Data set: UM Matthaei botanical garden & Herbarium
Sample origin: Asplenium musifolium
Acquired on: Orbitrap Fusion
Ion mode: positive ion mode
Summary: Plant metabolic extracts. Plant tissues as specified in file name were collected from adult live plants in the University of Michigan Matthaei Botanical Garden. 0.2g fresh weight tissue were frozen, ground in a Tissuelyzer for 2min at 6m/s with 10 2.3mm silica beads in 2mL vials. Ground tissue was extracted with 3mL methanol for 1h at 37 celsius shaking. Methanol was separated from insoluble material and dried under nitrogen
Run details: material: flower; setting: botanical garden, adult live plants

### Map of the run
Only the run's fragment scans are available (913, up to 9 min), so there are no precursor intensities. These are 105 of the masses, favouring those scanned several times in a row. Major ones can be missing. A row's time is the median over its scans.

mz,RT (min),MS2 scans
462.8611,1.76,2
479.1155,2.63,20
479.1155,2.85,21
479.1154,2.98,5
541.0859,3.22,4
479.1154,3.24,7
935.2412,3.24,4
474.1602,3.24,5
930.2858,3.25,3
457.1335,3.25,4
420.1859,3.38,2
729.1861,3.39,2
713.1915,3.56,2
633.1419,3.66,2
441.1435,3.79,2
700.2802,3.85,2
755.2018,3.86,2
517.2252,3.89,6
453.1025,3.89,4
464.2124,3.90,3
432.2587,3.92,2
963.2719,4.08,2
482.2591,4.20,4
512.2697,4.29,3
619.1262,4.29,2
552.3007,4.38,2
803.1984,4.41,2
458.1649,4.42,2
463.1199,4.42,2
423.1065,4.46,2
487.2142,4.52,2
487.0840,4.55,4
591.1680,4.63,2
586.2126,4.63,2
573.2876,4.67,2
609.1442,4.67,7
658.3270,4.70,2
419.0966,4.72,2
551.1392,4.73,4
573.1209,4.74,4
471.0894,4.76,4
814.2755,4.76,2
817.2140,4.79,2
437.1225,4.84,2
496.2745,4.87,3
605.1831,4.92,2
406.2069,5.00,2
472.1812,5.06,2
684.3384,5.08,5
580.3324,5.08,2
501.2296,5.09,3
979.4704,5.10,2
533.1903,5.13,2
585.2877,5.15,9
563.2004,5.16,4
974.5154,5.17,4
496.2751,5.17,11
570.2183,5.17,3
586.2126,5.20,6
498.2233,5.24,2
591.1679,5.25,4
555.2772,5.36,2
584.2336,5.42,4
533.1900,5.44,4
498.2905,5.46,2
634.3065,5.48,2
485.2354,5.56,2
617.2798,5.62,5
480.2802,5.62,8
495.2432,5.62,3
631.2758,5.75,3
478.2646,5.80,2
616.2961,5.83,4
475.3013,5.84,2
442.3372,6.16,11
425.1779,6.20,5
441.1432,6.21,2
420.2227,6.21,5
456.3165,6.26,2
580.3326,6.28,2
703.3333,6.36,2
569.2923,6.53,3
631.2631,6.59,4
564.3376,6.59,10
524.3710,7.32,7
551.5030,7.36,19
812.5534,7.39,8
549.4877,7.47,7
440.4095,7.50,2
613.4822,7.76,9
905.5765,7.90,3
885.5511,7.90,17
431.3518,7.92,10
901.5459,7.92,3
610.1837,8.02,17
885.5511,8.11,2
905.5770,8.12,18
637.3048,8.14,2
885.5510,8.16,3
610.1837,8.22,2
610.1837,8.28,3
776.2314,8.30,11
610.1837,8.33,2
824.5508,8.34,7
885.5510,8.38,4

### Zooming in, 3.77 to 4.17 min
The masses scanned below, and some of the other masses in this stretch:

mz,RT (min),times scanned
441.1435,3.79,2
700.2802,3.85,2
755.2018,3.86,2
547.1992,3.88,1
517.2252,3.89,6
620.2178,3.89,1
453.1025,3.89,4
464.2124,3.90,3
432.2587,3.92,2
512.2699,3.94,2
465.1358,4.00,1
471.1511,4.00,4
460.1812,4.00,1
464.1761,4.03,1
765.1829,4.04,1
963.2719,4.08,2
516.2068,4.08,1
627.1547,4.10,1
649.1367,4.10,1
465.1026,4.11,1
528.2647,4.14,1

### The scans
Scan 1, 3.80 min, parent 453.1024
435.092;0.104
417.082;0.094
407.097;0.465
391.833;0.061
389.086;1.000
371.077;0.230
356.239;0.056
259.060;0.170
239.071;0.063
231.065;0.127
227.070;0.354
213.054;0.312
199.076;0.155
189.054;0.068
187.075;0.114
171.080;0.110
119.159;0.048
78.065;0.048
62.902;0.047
Peaks explained: 407.097 C19H19O10+, 389.086 C19H17O9+, 227.070 C14H11O3+. Ion formula C20H21O12+; adduct and structure open. (p = 0.95)

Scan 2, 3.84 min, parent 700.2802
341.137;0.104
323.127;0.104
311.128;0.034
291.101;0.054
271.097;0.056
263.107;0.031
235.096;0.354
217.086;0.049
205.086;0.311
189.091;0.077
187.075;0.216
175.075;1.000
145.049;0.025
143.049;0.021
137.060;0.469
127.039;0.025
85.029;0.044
Peaks explained: 235.096 C13H15O4+, 175.075 C11H11O2+, 137.060 C8H9O2+. C32H42O16, seen as [M+NH4]+. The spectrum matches Pinoresinol diglucoside, COc1cc(C2OCC3C(c4ccc(OC5OC(CO)C(O)C(O)C5O)c(OC)c4)OCC23)ccc1OC1OC(CO)C(O)C(O)C1O (MSI level 2). Regioisomers cannot be ruled out by MS2. Belongs to Lignan glycosides.

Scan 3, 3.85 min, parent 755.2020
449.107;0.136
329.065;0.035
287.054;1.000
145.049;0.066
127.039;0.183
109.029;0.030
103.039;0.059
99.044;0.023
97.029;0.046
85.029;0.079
[M+H]+ of C33H38O20: CC(O)(CC(=O)O)CC(=O)OCC1OC(Oc2c(-c3ccc(O)cc3)oc3cc(OC4OC(CO)C(O)C(O)C4O)cc(O)c3c2=O)C(O)C(O)C1O, or an isomer much like it. (p = 0.92)

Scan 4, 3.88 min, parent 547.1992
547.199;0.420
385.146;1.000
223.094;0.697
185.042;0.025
Peaks explained: 385.146 C16H26NaO9+, 223.094 C10H16NaO4+. Likely formula C22H36O14 ([M+Na]+, ion C22H36NaO14+). (p = 0.97)

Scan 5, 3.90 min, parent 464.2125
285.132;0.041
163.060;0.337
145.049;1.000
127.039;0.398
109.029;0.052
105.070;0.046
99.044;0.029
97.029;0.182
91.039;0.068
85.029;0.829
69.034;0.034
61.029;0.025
Assigned ions: 163.060 C6H11O5+, 145.049 C6H9O4+, 127.039 C6H7O3+, 85.029 C4H5O2+. Likely formula C20H30O11 ([M+NH4]+, ion C20H34NO11+). (p = 1.00). Likely class: Organooxygen compounds.
Possible structures for C20H30O11 [M+NH4]+ (probability):
0.13 OCC1OC(OCC2OC(OCCc3ccccc3)C(O)C(O)C2O)C(O)C(O)C1O
0.07 Phenethyl sophoroside, OCC1OC(OC2C(OCCc3ccccc3)OC(CO)C(O)C2O)C(O)C(O)C1O
0.80 something else

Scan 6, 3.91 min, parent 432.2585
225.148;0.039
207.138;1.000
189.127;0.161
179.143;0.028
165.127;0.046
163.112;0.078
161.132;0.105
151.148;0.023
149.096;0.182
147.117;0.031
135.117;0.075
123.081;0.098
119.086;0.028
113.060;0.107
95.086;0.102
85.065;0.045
Assigned product ions: 207.138 C13H19O2+, 149.096 C10H13O+. Likely formula C21H34O8 ([M+NH4]+, ion C21H38NO8+). (p = 0.95)

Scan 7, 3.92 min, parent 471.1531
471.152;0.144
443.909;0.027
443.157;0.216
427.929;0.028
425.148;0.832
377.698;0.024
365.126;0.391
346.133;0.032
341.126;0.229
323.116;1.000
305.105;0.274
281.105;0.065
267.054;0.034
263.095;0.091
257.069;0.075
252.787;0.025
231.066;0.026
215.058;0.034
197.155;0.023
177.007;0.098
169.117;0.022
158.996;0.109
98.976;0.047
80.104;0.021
Mass differences fit CO to 443.157, CH2O2 to 425.148. Tentative formulas, best first: C18H31O12S+, score 0.56. If C18H31O12S+: assigned ions: 425.148 C17H29O10S+, 365.126 C15H25O8S+, 323.116 C13H23O7S+. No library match.

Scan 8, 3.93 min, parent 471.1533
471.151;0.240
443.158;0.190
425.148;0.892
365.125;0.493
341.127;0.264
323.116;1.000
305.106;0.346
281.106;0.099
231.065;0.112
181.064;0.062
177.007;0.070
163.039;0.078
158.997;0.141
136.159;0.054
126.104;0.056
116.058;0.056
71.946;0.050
Mass differences fit CO to 443.158, CH2O2 to 425.148. Tentative formulas, best first: C25H24N2NaO6+, score 0.10. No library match.

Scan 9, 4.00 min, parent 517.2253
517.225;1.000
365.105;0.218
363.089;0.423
Fragment formulas: 365.105 C12H22NaO11+, 363.089 C12H20NaO11+. Ion formula probably C22H38NaO12+. (p = 0.90)

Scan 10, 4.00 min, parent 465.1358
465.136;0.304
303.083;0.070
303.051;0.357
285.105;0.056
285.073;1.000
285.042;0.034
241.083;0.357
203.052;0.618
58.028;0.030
Mass differences fit C6H12O6 to 285.073. Ion formula probably C20H26NaO11+. This scan alone may not settle the call. (p = 0.75)

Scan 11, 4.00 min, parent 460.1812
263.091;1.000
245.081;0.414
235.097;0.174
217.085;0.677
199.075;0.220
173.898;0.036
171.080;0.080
Fragment formulas: 263.091 C14H15O5+, 245.081 C14H13O4+, 217.085 C13H13O3+. Likely formula C20H26O11 ([M+NH4]+, ion C20H30NO11+). (p = 0.78)

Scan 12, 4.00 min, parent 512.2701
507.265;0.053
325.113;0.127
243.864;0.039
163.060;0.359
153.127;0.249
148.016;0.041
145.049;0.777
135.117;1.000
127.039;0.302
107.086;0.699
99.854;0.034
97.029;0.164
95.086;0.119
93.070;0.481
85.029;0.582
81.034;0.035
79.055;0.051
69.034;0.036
Assigned ions: 145.049 C6H9O4+, 135.117 C10H15+. Likely formula C22H38O12 ([M+NH4]+, ion C22H42NO12+). (p = 0.99) Likely class: Prenol lipids.

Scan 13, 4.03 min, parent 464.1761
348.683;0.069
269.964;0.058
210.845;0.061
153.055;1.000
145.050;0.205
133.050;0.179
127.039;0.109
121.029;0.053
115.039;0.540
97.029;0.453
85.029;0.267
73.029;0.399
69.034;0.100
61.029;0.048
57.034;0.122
Peaks explained: 153.055 C8H9O3+, 115.039 C5H7O3+, 97.029 C5H5O2+, 73.029 C3H5O2+. Neutral formula C19H26O12 ([M+NH4]+); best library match Gaultherin, SMILES COC(=O)c1ccccc1OC1OC(COC2OCC(O)C(O)C2O)C(O)C(O)C1O. A positional isomer or stereoisomer could give the same spectrum. Belongs to Organooxygen compounds.

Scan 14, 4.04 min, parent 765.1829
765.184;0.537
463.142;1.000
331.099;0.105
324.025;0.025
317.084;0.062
Assigned product ions: 331.099 C12H20NaO9+, 317.084 C11H18NaO9+. [M+Na]+ of C32H38O20: quercetin 3-(2G-xylosylrutinoside), CC1OC(OCC2OC(Oc3c(-c4ccc(O)c(O)c4)oc4cc(O)cc(O)c4c3=O)C(OC3OCC(O)C(O)C3O)C(O)C2O)C(O)C(O)C1O, or an isomer much like it. (p = 0.97).
Possible structures for C32H38O20 [M+Na]+ (probability):
0.08 quercetin 3-(2G-xylosylrutinoside), CC1OC(OCC2OC(Oc3c(-c4ccc(O)c(O)c4)oc4cc(O)cc(O)c4c3=O)C(OC3OCC(O)C(O)C3O)C(O)C2O)C(O)C(O)C1O
0.07 CC1OC(OCC2OC(Oc3c(-c4ccc(O)c(O)c4)oc4cc(O)cc(O)c4c3=O)C(OC3OCC(O)(CO)C3O)C(O)C2O)C(O)C(O)C1O
0.04 Helicianeoide B, CC1OC(Oc2c(-c3ccc(O)c(O)c3)oc3cc(O)cc(O)c3c2=O)C(OC2OC(COC3OCC(O)C(O)C3O)C(O)C(O)C2O)C(O)C1O
0.03 CC1OC(OCC2OC(Oc3c(-c4ccc(O)c(O)c4)oc4cc(O)cc(O)c4c3=O)C(O)C(OC3OCC(O)C(O)C3O)C2O)C(O)C(O)C1O
0.78 something else

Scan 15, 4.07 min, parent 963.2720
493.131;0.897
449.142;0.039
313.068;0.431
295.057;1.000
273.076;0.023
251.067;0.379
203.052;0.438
Fragments: 313.068 C15H14NaO6+, 295.057 C15H12NaO5+, 251.067 C14H12NaO3+, 203.052 C6H12NaO6+. Ion formula probably C42H52NaO24+. (p = 0.73)

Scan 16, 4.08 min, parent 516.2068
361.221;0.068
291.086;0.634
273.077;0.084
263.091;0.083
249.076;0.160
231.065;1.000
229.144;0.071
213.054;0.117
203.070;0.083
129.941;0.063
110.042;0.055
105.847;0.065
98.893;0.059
Assigned product ions: 291.086 C15H15O6+, 273.077 C15H13O5+, 249.076 C13H13O5+, 231.065 C13H11O4+. Likely formula C23H30O12 ([M+NH4]+, ion C23H34NO12+). (p = 0.75).
Possible structures for C23H30O12 [M+NH4]+ (probability):
0.20 CCOC(=O)CCc1cc2c(CCOC(C)=O)coc2c(O)c1OC1OC(CO)C(O)C(O)C1O (in silico)
0.80 something else

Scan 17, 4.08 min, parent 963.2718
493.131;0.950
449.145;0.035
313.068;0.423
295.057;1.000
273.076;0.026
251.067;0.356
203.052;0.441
Ion formula probably C42H52NaO24+. (p = 0.73)

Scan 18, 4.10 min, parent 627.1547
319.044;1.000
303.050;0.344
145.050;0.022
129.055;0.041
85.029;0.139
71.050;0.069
Peaks explained: 319.044 C15H11O8+, 303.050 C15H11O7+, 129.055 C6H9O3+, 85.029 C4H5O2+, 71.050 C4H7O+. Ion formula C27H31O17+; adduct and structure open. (p = 1.00) Likely class: Flavonoids.

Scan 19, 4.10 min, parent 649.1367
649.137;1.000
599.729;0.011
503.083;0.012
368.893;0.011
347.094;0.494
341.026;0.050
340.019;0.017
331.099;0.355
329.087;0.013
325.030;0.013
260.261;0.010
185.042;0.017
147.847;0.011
Assigned product ions: 347.094 C12H20NaO10+, 341.026 C15H10NaO8+, 331.099 C12H20NaO9+. Likely formula C27H30O17 ([M+Na]+, ion C27H30NaO17+). (p = 0.99) Likely class: Flavonoids.

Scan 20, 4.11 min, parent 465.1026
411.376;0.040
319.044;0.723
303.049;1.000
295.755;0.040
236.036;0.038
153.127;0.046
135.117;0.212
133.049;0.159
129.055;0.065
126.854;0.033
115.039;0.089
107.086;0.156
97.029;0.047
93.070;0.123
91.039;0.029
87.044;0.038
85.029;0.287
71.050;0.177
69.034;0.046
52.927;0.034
Assigned product ions: 319.044 C15H11O8+, 303.049 C15H11O7+. Ion formula C21H21O12+; adduct and structure open. (p = 1.00)

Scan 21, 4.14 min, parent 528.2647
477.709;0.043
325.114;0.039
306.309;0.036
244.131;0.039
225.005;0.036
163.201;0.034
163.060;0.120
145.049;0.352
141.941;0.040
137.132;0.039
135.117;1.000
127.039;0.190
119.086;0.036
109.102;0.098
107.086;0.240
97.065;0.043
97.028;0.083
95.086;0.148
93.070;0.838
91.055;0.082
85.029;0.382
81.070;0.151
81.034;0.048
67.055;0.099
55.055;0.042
Fragment formulas: 135.117 C10H15+, 93.070 C7H9+. Likely formula C22H38O13 ([M+NH4]+, ion C22H42NO13+). (p = 0.80)

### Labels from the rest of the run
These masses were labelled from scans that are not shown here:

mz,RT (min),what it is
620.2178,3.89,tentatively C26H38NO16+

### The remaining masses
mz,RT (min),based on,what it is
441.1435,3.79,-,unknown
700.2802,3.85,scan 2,"putatively Pinoresinol diglucoside or an isomer, C32H42O16 [M+NH4]+"
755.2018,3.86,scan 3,"CC(O)(CC(=O)O)CC(=O)OCC1OC(Oc2c(-c3ccc(O)cc3)oc3cc(OC4OC(CO)C(O)C(O)C4O)cc(O)c3c2=O)C(O)C(O)C1O or an isomer, C33H38O20 [M+H]+"
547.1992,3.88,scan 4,probably C22H36O14 [M+Na]+
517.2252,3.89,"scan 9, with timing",probably [M+Na]+ of the molecule that gives 512.2699 (C22H38O12)
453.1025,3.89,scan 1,C20H21O12+
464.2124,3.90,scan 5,probably C20H30O11 [M+NH4]+
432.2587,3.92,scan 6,probably C21H34O8 [M+NH4]+
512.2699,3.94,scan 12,probably C22H38O12 [M+NH4]+
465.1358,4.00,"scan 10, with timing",probably [M+Na]+ of the molecule that gives 460.1812 (C20H26O11)
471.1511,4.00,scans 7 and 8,unknown
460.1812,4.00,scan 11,probably C20H26O11 [M+NH4]+
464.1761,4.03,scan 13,"putatively Gaultherin or an isomer, C19H26O12 [M+NH4]+"
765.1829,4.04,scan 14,"quercetin 3-(2G-xylosylrutinoside) or an isomer, C32H38O20 [M+Na]+"
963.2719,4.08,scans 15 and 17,tentatively C42H52NaO24+
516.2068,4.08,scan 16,probably C23H30O12 [M+NH4]+
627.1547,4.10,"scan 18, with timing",probably [M+H]+ of the molecule that gives 649.1367 (C27H30O17)
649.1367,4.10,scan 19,probably C27H30O17 [M+Na]+
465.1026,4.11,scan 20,C21H21O12+
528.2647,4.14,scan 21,probably C22H38O13 [M+NH4]+

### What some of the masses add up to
- At 3.94 min, 2 masses probably come from one molecule, C22H38O12: 512.2699 [M+NH4]+ and 517.2252 [M+Na]+.
- At 4.00 min, 2 masses probably come from one molecule, C20H26O11: 460.1812 [M+NH4]+ and 465.1358 [M+Na]+.
- At 4.10 min, 2 masses probably come from one molecule, C27H30O17: 649.1367 [M+Na]+ and 627.1547 [M+H]+.